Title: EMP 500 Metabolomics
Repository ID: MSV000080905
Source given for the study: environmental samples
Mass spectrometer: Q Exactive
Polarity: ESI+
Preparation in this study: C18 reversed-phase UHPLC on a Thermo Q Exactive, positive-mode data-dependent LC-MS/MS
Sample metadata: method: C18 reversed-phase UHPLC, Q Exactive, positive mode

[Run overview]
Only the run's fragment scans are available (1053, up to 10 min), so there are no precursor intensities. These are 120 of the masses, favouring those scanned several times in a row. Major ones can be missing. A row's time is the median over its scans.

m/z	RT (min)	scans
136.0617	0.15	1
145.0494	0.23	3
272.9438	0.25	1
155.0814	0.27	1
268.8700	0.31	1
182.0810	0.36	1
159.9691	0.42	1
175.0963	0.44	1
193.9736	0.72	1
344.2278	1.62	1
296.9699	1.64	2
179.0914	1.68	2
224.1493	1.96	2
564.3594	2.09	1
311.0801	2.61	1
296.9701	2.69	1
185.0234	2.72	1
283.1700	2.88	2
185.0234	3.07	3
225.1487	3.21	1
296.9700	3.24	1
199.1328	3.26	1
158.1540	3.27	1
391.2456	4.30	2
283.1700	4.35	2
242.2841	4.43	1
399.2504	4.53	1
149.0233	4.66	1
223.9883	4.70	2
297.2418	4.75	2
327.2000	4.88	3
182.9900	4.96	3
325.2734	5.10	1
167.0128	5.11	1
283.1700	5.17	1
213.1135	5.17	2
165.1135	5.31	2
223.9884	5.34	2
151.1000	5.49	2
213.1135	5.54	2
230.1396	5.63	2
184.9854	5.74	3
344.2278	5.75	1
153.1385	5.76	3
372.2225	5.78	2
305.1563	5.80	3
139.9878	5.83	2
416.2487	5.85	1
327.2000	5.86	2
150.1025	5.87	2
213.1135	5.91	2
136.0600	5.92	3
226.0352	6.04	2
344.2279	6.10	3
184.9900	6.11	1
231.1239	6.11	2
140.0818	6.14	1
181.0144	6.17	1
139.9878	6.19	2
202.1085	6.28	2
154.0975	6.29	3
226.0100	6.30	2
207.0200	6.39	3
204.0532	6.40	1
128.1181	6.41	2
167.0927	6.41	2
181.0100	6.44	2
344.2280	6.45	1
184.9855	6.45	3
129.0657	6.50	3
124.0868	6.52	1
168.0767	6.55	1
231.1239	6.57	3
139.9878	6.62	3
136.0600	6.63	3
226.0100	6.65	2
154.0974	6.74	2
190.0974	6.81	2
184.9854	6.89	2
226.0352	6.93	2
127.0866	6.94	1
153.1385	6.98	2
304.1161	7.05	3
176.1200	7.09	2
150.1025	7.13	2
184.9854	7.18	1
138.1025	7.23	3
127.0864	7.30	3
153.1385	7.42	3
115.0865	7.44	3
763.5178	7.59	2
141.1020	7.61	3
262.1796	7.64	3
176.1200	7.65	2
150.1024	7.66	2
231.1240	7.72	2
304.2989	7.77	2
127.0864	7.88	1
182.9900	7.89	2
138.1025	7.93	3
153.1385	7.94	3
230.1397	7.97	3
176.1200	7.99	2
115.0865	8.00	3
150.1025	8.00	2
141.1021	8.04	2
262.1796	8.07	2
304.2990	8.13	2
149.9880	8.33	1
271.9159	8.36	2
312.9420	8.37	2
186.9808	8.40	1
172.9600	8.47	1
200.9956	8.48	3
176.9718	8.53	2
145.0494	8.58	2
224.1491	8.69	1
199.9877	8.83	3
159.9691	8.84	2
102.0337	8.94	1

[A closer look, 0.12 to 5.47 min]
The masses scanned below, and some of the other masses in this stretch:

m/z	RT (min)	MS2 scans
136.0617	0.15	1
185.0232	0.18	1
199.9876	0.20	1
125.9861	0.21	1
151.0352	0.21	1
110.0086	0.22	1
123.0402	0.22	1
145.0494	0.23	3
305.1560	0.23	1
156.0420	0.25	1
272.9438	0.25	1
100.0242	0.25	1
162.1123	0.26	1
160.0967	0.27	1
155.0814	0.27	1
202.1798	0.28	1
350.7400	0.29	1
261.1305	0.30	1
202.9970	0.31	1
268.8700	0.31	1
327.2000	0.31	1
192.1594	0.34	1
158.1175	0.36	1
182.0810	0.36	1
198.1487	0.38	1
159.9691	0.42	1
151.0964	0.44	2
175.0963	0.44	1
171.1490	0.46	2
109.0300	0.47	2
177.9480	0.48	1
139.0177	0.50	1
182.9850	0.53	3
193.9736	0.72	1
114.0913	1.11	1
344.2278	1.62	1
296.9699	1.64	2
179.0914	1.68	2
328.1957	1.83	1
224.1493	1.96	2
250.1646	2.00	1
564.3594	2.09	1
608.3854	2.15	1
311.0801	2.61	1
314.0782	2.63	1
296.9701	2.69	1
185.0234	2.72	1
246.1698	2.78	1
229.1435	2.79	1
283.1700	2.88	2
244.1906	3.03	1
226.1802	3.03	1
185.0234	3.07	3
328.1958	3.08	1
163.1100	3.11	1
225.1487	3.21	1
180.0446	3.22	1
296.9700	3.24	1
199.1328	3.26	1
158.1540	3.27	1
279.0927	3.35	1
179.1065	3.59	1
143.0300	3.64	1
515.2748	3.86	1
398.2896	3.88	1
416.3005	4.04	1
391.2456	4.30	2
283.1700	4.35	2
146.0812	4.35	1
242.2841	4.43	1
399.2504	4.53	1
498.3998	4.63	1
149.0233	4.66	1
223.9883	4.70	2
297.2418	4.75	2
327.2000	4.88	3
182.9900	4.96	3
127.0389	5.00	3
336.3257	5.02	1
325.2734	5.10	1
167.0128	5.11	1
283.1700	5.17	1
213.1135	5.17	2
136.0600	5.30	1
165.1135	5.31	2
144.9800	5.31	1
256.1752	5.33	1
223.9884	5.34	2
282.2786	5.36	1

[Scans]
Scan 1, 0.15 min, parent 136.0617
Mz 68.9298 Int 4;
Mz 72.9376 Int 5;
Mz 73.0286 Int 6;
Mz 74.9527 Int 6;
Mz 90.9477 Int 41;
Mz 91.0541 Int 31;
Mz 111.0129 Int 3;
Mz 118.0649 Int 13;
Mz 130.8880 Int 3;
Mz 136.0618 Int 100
Tentative composition C5H6N5+.

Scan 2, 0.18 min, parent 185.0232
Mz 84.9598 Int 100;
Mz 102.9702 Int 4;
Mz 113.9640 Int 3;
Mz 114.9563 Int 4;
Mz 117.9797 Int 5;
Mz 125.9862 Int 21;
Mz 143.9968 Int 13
Reads as inorganic or metal-containing ion. Confidence 0.80.

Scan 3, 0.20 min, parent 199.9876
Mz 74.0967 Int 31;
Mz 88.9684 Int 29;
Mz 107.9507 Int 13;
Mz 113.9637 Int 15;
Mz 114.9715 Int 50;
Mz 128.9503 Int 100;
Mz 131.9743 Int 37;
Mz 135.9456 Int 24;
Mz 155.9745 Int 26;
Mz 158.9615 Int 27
Reads as inorganic or metal-containing ion. Confidence 0.65.

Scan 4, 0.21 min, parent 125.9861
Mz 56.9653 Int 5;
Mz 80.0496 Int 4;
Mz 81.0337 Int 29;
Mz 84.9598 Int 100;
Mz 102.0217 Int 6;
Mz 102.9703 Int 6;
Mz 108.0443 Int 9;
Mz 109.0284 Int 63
Reads as inorganic or metal-containing ion. Confidence 0.80.

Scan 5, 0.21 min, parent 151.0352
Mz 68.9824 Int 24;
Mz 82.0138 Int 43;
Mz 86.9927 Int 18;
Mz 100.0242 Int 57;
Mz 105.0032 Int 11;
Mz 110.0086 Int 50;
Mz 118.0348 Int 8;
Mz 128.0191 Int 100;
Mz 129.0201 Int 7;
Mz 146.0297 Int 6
Probably not a sample metabolite as such: magnesium adduct ion, MgC5H7N2O2+. Confidence 0.79.

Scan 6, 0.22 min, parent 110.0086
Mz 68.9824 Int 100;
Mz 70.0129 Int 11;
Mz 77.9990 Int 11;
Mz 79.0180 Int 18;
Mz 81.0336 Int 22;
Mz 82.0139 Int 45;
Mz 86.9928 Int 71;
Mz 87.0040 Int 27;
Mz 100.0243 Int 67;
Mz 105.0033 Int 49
Probably not a sample metabolite as such: magnesium adduct ion, MgC3H4NO2+. Confidence 0.96.

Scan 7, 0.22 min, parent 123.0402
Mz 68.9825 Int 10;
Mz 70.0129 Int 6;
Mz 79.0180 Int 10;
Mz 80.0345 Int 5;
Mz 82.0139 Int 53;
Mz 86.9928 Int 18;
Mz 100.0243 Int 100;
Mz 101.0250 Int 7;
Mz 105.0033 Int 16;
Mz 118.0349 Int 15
Probably not a sample metabolite as such: magnesium adduct ion, MgC4H7N2O+. Confidence 0.74.

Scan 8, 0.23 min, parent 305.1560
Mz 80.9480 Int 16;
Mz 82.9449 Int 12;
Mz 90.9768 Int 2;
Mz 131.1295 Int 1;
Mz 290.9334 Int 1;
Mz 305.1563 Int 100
Tentative composition C12H26NaO7+. Another ion of the same compound would help confirm this.

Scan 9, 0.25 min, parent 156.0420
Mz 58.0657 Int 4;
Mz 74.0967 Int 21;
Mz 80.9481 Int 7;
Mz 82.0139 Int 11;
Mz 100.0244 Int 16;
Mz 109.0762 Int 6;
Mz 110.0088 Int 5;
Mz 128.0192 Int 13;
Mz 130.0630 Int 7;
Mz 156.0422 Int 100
Tentative composition C3H11NO4P+. A better scan would help confirm this.

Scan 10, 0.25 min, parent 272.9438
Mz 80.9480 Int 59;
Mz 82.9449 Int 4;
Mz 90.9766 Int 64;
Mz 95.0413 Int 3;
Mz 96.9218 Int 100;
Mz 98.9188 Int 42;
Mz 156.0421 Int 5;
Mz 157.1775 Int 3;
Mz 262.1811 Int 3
Reads as inorganic or metal-containing ion. Confidence 0.80.

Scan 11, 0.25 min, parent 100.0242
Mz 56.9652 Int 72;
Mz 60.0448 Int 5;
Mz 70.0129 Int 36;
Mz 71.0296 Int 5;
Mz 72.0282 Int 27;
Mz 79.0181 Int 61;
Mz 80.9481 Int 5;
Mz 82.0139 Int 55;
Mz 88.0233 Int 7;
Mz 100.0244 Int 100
Mass differences fit H2O to 82.0139, CH2O to 70.0129. Formula: undetermined. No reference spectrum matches.

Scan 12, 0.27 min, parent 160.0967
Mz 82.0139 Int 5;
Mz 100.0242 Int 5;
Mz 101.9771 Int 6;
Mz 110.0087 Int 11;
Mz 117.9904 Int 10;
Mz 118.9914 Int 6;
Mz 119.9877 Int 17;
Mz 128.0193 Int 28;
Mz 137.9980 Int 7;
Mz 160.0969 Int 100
The ion is C7H14NO3+. A better scan would help confirm this.

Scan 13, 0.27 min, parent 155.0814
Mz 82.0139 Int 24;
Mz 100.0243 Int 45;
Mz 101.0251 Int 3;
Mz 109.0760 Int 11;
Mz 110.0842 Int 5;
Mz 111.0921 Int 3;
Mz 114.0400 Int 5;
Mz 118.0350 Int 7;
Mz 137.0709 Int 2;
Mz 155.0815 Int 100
The ion is C7H11N2O2+. A better scan would help confirm this.

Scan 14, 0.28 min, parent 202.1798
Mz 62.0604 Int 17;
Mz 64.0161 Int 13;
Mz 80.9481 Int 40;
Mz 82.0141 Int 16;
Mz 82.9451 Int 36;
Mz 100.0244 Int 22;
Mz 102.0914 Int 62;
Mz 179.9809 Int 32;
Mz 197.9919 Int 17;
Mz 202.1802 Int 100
The ion is C11H24NO2+. A better scan would help confirm this.

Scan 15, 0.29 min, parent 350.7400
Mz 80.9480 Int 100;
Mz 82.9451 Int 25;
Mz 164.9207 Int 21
Reads as inorganic or metal-containing ion. Confidence 0.80.

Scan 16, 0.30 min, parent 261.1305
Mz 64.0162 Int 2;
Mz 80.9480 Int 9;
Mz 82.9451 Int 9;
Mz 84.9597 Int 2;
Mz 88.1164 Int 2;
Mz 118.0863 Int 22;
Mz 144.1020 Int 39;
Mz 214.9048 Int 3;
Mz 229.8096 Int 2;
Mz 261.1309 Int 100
The ion is C10H22NaO6+. Another ion of the same compound would help confirm this.

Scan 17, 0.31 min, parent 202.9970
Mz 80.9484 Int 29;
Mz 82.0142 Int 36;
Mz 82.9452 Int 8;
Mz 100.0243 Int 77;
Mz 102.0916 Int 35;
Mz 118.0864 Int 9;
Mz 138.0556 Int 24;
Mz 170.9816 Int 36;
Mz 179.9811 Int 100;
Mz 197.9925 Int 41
Formula: undetermined. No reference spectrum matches.

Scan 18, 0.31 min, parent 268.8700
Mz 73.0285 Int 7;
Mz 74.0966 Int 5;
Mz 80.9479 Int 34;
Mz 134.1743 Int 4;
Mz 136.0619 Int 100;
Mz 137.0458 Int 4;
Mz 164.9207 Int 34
Formula: undetermined. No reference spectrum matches.

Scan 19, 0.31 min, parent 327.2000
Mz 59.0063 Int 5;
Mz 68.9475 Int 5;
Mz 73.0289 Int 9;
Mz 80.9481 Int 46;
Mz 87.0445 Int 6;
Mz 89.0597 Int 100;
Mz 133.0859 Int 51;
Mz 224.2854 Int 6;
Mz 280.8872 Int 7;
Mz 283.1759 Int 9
[M+H]+ of C14H30O8, probably heptaethylene glycol, OCCOCCOCCOCCOCCOCCOCCO. Confidence 0.71. Likely class: Organooxygen compounds.
Peak formulas, by exact mass:
  73.0289 C3H5O2+
  87.0445 C4H7O2+
  89.0597 C4H9O2+ (*CCOCCO)
  133.0859 C6H13O3+ (*CCOCCOCCO)
  283.1759 C12H27O7+
Ranked candidates for C14H30O8 [M+H]+:
  heptaethylene glycol, OCCOCCOCCOCCOCCOCCOCCO, p=0.71
  something else, p=0.29

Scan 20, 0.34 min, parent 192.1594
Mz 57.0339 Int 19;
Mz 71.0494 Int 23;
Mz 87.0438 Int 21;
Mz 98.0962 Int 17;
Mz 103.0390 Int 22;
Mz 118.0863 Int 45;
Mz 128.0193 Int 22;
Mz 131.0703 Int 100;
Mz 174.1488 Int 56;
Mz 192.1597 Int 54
Likely formula C9H21NO3 ([M+H]+, ion C9H22NO3+). Confidence 0.91.
Peak formulas, by exact mass:
  57.0339 C3H5O+
  71.0494 C4H7O+
  87.0438 C4H7O2+
  98.0962 C6H12N+
  103.0390 C4H7O3+
  118.0863 C5H12NO2+
  174.1488 C9H20NO2+
  192.1597 precursor

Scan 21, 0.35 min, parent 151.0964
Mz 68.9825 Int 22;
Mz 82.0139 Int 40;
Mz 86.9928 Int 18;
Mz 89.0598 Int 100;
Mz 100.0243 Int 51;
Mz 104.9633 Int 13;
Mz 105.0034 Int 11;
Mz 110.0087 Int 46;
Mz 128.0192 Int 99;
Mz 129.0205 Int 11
[M+H]+ of C6H14O4, probably Triethylene glycol, OCCOCCOCCO. Some main peaks are unassigned, so the spectrum may be mixed.

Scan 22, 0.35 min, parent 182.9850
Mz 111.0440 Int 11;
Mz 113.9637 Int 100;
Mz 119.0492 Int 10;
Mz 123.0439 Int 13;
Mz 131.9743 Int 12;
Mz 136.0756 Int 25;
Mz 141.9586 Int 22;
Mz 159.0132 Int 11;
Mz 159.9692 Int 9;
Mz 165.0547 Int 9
Probably not a sample metabolite as such: iron adduct ion, FeC5H7N2O2+. Confidence 0.77.

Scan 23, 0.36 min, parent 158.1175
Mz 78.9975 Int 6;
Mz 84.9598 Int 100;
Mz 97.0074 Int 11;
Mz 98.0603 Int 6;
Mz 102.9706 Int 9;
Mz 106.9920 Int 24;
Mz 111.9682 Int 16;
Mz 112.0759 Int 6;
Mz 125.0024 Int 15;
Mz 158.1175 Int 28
The ion is C8H16NO2+. A better scan would help confirm this. Some main peaks are unassigned, so the spectrum may be mixed.

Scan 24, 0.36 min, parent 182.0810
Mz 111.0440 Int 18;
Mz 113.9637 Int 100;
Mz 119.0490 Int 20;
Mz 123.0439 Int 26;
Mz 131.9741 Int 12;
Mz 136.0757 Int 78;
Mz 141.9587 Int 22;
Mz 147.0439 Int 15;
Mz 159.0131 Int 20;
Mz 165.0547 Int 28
The ion is C9H12NO3+. Confidence 1.00. Likely class: Carboxylic acids and derivatives.
Peak formulas, by exact mass:
  111.0440 C6H7O2+
  119.0490 C8H7O+
  123.0439 C7H7O2+
  136.0757 C8H10NO+
  147.0439 C9H7O2+
  165.0547 C9H9O3+

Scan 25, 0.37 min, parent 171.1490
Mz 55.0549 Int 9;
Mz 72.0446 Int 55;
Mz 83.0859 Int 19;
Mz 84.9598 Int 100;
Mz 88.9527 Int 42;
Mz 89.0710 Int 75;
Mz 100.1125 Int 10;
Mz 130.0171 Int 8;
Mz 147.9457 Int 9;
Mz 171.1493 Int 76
Likely formula C9H18N2O ([M+H]+, ion C9H19N2O+). Confidence 0.96.
Peak formulas, by exact mass:
  55.0549 C4H7+
  72.0446 C3H6NO+
  83.0859 C6H11+
  89.0710 C3H9N2O+
  100.1125 C6H14N+
  171.1493 precursor
Ranked candidates for C9H18N2O [M+H]+:
  3-Cyclohexyl-1,1-dimethylurea, CN(C)C(=O)NC1CCCCC1, p=0.16
  something else, p=0.84

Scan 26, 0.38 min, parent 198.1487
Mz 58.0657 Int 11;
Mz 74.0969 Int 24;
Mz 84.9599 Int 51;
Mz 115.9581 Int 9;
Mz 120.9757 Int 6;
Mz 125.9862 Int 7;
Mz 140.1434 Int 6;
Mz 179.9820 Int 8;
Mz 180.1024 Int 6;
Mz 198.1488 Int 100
Tentative composition C11H20NO2+.

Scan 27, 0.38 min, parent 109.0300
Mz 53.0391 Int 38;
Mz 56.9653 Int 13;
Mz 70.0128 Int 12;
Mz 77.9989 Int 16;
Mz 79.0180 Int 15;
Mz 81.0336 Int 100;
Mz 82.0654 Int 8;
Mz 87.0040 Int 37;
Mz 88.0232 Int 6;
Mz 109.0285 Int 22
Likely formula C6H4O2 ([M+H]+, ion C6H5O2+). Confidence 0.87.
Peak formulas, by exact mass:
  53.0391 C4H5+
  79.0180 C5H3O+
  81.0336 C5H5O+
  109.0285 precursor
Ranked candidates for C6H4O2 [M+H]+:
  1,4-benzoquinone, O=C1C=CC(=O)C=C1, p=0.15
  1,2-Benzoquinone, O=C1C=CC=CC1=O, p=0.13
  something else, p=0.72

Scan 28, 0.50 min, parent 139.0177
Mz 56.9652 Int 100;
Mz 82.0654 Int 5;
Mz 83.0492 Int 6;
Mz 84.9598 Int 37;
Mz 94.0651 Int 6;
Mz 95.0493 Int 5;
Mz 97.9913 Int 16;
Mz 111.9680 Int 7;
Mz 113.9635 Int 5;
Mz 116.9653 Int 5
Formula: undetermined. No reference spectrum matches.

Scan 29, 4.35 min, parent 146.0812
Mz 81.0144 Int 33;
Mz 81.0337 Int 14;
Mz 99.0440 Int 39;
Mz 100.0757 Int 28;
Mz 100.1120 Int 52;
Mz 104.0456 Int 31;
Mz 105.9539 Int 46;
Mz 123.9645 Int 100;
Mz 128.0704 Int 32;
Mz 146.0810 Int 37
Tentative composition C6H12NO3+. Some main peaks are unassigned, so the spectrum may be mixed.

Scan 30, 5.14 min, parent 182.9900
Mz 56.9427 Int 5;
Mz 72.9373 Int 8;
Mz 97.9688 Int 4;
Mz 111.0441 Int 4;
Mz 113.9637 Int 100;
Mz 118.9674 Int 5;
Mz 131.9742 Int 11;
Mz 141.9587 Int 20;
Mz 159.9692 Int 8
Reads as inorganic or metal-containing ion. Confidence 0.80.

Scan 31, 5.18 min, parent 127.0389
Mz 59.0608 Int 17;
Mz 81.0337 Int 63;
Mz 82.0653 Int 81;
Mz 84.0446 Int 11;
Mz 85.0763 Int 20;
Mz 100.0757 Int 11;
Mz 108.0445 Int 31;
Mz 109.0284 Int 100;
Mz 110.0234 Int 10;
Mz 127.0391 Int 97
The ion is C6H7O3+.

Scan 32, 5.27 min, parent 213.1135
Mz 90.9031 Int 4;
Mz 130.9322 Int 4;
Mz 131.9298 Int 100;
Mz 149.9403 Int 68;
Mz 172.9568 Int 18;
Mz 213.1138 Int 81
Reads as inorganic or metal-containing ion. Confidence 0.80.

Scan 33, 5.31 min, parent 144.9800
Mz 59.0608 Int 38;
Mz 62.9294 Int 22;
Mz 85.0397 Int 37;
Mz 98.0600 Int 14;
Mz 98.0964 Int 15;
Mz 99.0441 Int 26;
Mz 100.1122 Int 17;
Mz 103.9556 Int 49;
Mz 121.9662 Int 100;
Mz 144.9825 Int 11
Reads as inorganic or metal-containing ion. A better scan would help confirm this. Confidence 0.78.

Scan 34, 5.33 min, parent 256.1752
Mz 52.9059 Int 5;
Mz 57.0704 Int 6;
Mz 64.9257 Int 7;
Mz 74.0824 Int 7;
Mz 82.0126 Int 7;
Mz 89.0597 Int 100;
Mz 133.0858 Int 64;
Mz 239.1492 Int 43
[M+NH4]+ of C10H22O6, probably pentaethylene glycol, OCCOCCOCCOCCOCCO. Confidence 0.89. Likely class: Organooxygen compounds.
Peak formulas, by exact mass:
  57.0704 C4H9+
  89.0597 C4H9O2+ (*CCOCCO)
  133.0858 C6H13O3+ (*CCOCCOCCO)
  239.1492 C10H23O6+
Ranked candidates for C10H22O6 [M+NH4]+:
  pentaethylene glycol, OCCOCCOCCOCCOCCO, p=0.89
  something else, p=0.11

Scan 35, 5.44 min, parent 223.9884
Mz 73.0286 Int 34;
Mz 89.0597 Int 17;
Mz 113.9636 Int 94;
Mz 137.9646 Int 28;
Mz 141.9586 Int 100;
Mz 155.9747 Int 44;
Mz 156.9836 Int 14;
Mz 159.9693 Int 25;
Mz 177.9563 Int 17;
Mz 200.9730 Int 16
Reads as inorganic or metal-containing ion. Confidence 0.80.

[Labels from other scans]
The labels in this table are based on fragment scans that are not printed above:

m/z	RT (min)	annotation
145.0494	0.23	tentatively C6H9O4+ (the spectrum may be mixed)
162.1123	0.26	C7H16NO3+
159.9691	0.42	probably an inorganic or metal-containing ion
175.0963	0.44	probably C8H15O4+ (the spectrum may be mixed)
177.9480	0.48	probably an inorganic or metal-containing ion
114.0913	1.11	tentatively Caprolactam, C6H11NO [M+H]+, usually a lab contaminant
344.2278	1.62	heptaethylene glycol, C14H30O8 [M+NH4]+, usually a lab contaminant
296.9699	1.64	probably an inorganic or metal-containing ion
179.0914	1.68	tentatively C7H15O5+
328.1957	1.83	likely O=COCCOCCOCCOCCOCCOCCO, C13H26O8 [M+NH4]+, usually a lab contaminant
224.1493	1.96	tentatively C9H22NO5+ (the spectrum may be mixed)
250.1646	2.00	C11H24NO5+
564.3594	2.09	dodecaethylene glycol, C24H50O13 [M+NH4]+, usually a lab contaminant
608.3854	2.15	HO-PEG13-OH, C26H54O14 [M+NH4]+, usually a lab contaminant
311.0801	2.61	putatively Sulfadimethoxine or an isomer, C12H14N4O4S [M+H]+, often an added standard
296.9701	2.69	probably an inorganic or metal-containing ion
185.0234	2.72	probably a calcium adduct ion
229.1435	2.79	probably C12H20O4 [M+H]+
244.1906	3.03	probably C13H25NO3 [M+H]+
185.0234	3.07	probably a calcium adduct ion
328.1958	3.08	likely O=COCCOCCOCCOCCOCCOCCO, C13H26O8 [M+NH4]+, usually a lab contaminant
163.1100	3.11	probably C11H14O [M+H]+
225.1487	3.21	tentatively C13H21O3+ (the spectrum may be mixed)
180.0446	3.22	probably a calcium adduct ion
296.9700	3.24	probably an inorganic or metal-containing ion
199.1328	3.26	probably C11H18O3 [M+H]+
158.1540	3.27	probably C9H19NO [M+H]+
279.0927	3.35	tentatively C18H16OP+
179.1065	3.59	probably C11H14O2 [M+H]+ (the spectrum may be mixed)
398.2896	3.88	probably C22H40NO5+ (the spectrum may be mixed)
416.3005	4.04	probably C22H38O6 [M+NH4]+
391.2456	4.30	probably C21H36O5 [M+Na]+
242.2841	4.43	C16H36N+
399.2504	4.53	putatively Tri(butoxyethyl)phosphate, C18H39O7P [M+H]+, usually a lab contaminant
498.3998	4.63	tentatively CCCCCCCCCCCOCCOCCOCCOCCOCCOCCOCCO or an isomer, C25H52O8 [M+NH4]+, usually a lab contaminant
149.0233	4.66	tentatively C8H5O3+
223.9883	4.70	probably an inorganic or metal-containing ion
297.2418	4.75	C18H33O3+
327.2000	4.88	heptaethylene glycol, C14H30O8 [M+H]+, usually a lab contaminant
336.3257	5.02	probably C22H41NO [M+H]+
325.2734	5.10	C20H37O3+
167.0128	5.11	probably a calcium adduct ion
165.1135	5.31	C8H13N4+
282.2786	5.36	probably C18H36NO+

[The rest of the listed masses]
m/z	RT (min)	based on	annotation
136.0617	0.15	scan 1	tentatively C5H6N5+
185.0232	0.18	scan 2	probably an inorganic or metal-containing ion
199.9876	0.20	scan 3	probably an inorganic or metal-containing ion
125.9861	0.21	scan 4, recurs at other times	probably an inorganic or metal-containing ion (perhaps background, or a peak's tail)
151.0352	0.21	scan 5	probably a magnesium adduct ion
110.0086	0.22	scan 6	probably a magnesium adduct ion
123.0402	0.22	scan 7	probably a magnesium adduct ion
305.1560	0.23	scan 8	tentatively C12H26NaO7+
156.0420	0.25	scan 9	tentatively C3H11NO4P+
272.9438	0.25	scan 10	probably an inorganic or metal-containing ion
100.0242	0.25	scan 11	no label
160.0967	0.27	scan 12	probably C7H14NO3+
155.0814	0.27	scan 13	probably C7H11N2O2+
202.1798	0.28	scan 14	probably C11H24NO2+
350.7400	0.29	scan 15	probably an inorganic or metal-containing ion
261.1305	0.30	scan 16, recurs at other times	probably C10H22NaO6+ (perhaps background, or a peak's tail)
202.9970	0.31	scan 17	no label
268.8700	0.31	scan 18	no label
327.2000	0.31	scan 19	likely heptaethylene glycol, C14H30O8 [M+H]+, usually a lab contaminant
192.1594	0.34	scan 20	probably C9H21NO3 [M+H]+
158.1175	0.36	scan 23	probably C8H16NO2+ (the spectrum may be mixed)
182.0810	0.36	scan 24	C9H12NO3+
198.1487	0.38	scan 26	tentatively C11H20NO2+
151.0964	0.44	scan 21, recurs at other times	likely Triethylene glycol, C6H14O4 [M+H]+ (the spectrum may be mixed), usually a lab contaminant (perhaps background, or a peak's tail)
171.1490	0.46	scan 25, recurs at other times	probably C9H18N2O [M+H]+ (perhaps background, or a peak's tail)
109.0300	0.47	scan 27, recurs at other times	probably C6H4O2 [M+H]+ (perhaps background, or a peak's tail)
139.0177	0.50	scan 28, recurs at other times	no label (perhaps background, or a peak's tail)
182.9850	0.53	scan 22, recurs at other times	probably an iron adduct ion (perhaps background, or a peak's tail)
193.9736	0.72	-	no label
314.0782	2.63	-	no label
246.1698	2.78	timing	probably [M+NH4]+ of the molecule that gives 229.1435 (C12H20O4)
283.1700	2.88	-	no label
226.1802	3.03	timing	probably [M+H-H2O]+ of the molecule that gives 244.1906 (C13H25NO3)
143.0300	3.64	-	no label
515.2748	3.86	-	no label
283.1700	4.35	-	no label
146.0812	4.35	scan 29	tentatively C6H12NO3+ (the spectrum may be mixed)
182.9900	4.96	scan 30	probably an inorganic or metal-containing ion
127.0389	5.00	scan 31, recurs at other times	probably C6H7O3+ (perhaps background, or a peak's tail)
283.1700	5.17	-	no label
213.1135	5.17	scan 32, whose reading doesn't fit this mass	no label
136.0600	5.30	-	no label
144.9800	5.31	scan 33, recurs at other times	probably an inorganic or metal-containing ion (perhaps background, or a peak's tail)
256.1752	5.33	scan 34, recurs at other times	likely pentaethylene glycol, C10H22O6 [M+NH4]+, usually a lab contaminant (perhaps background, or a peak's tail)
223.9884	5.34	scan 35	probably an inorganic or metal-containing ion

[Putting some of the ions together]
- At 2.79 min, 2 masses probably come from one molecule, C12H20O4: 229.1435 [M+H]+ and 246.1698 [M+NH4]+.
- At 3.03 min, 2 masses probably come from one molecule, C13H25NO3: 244.1906 [M+H]+ and 226.1802 [M+H-H2O]+.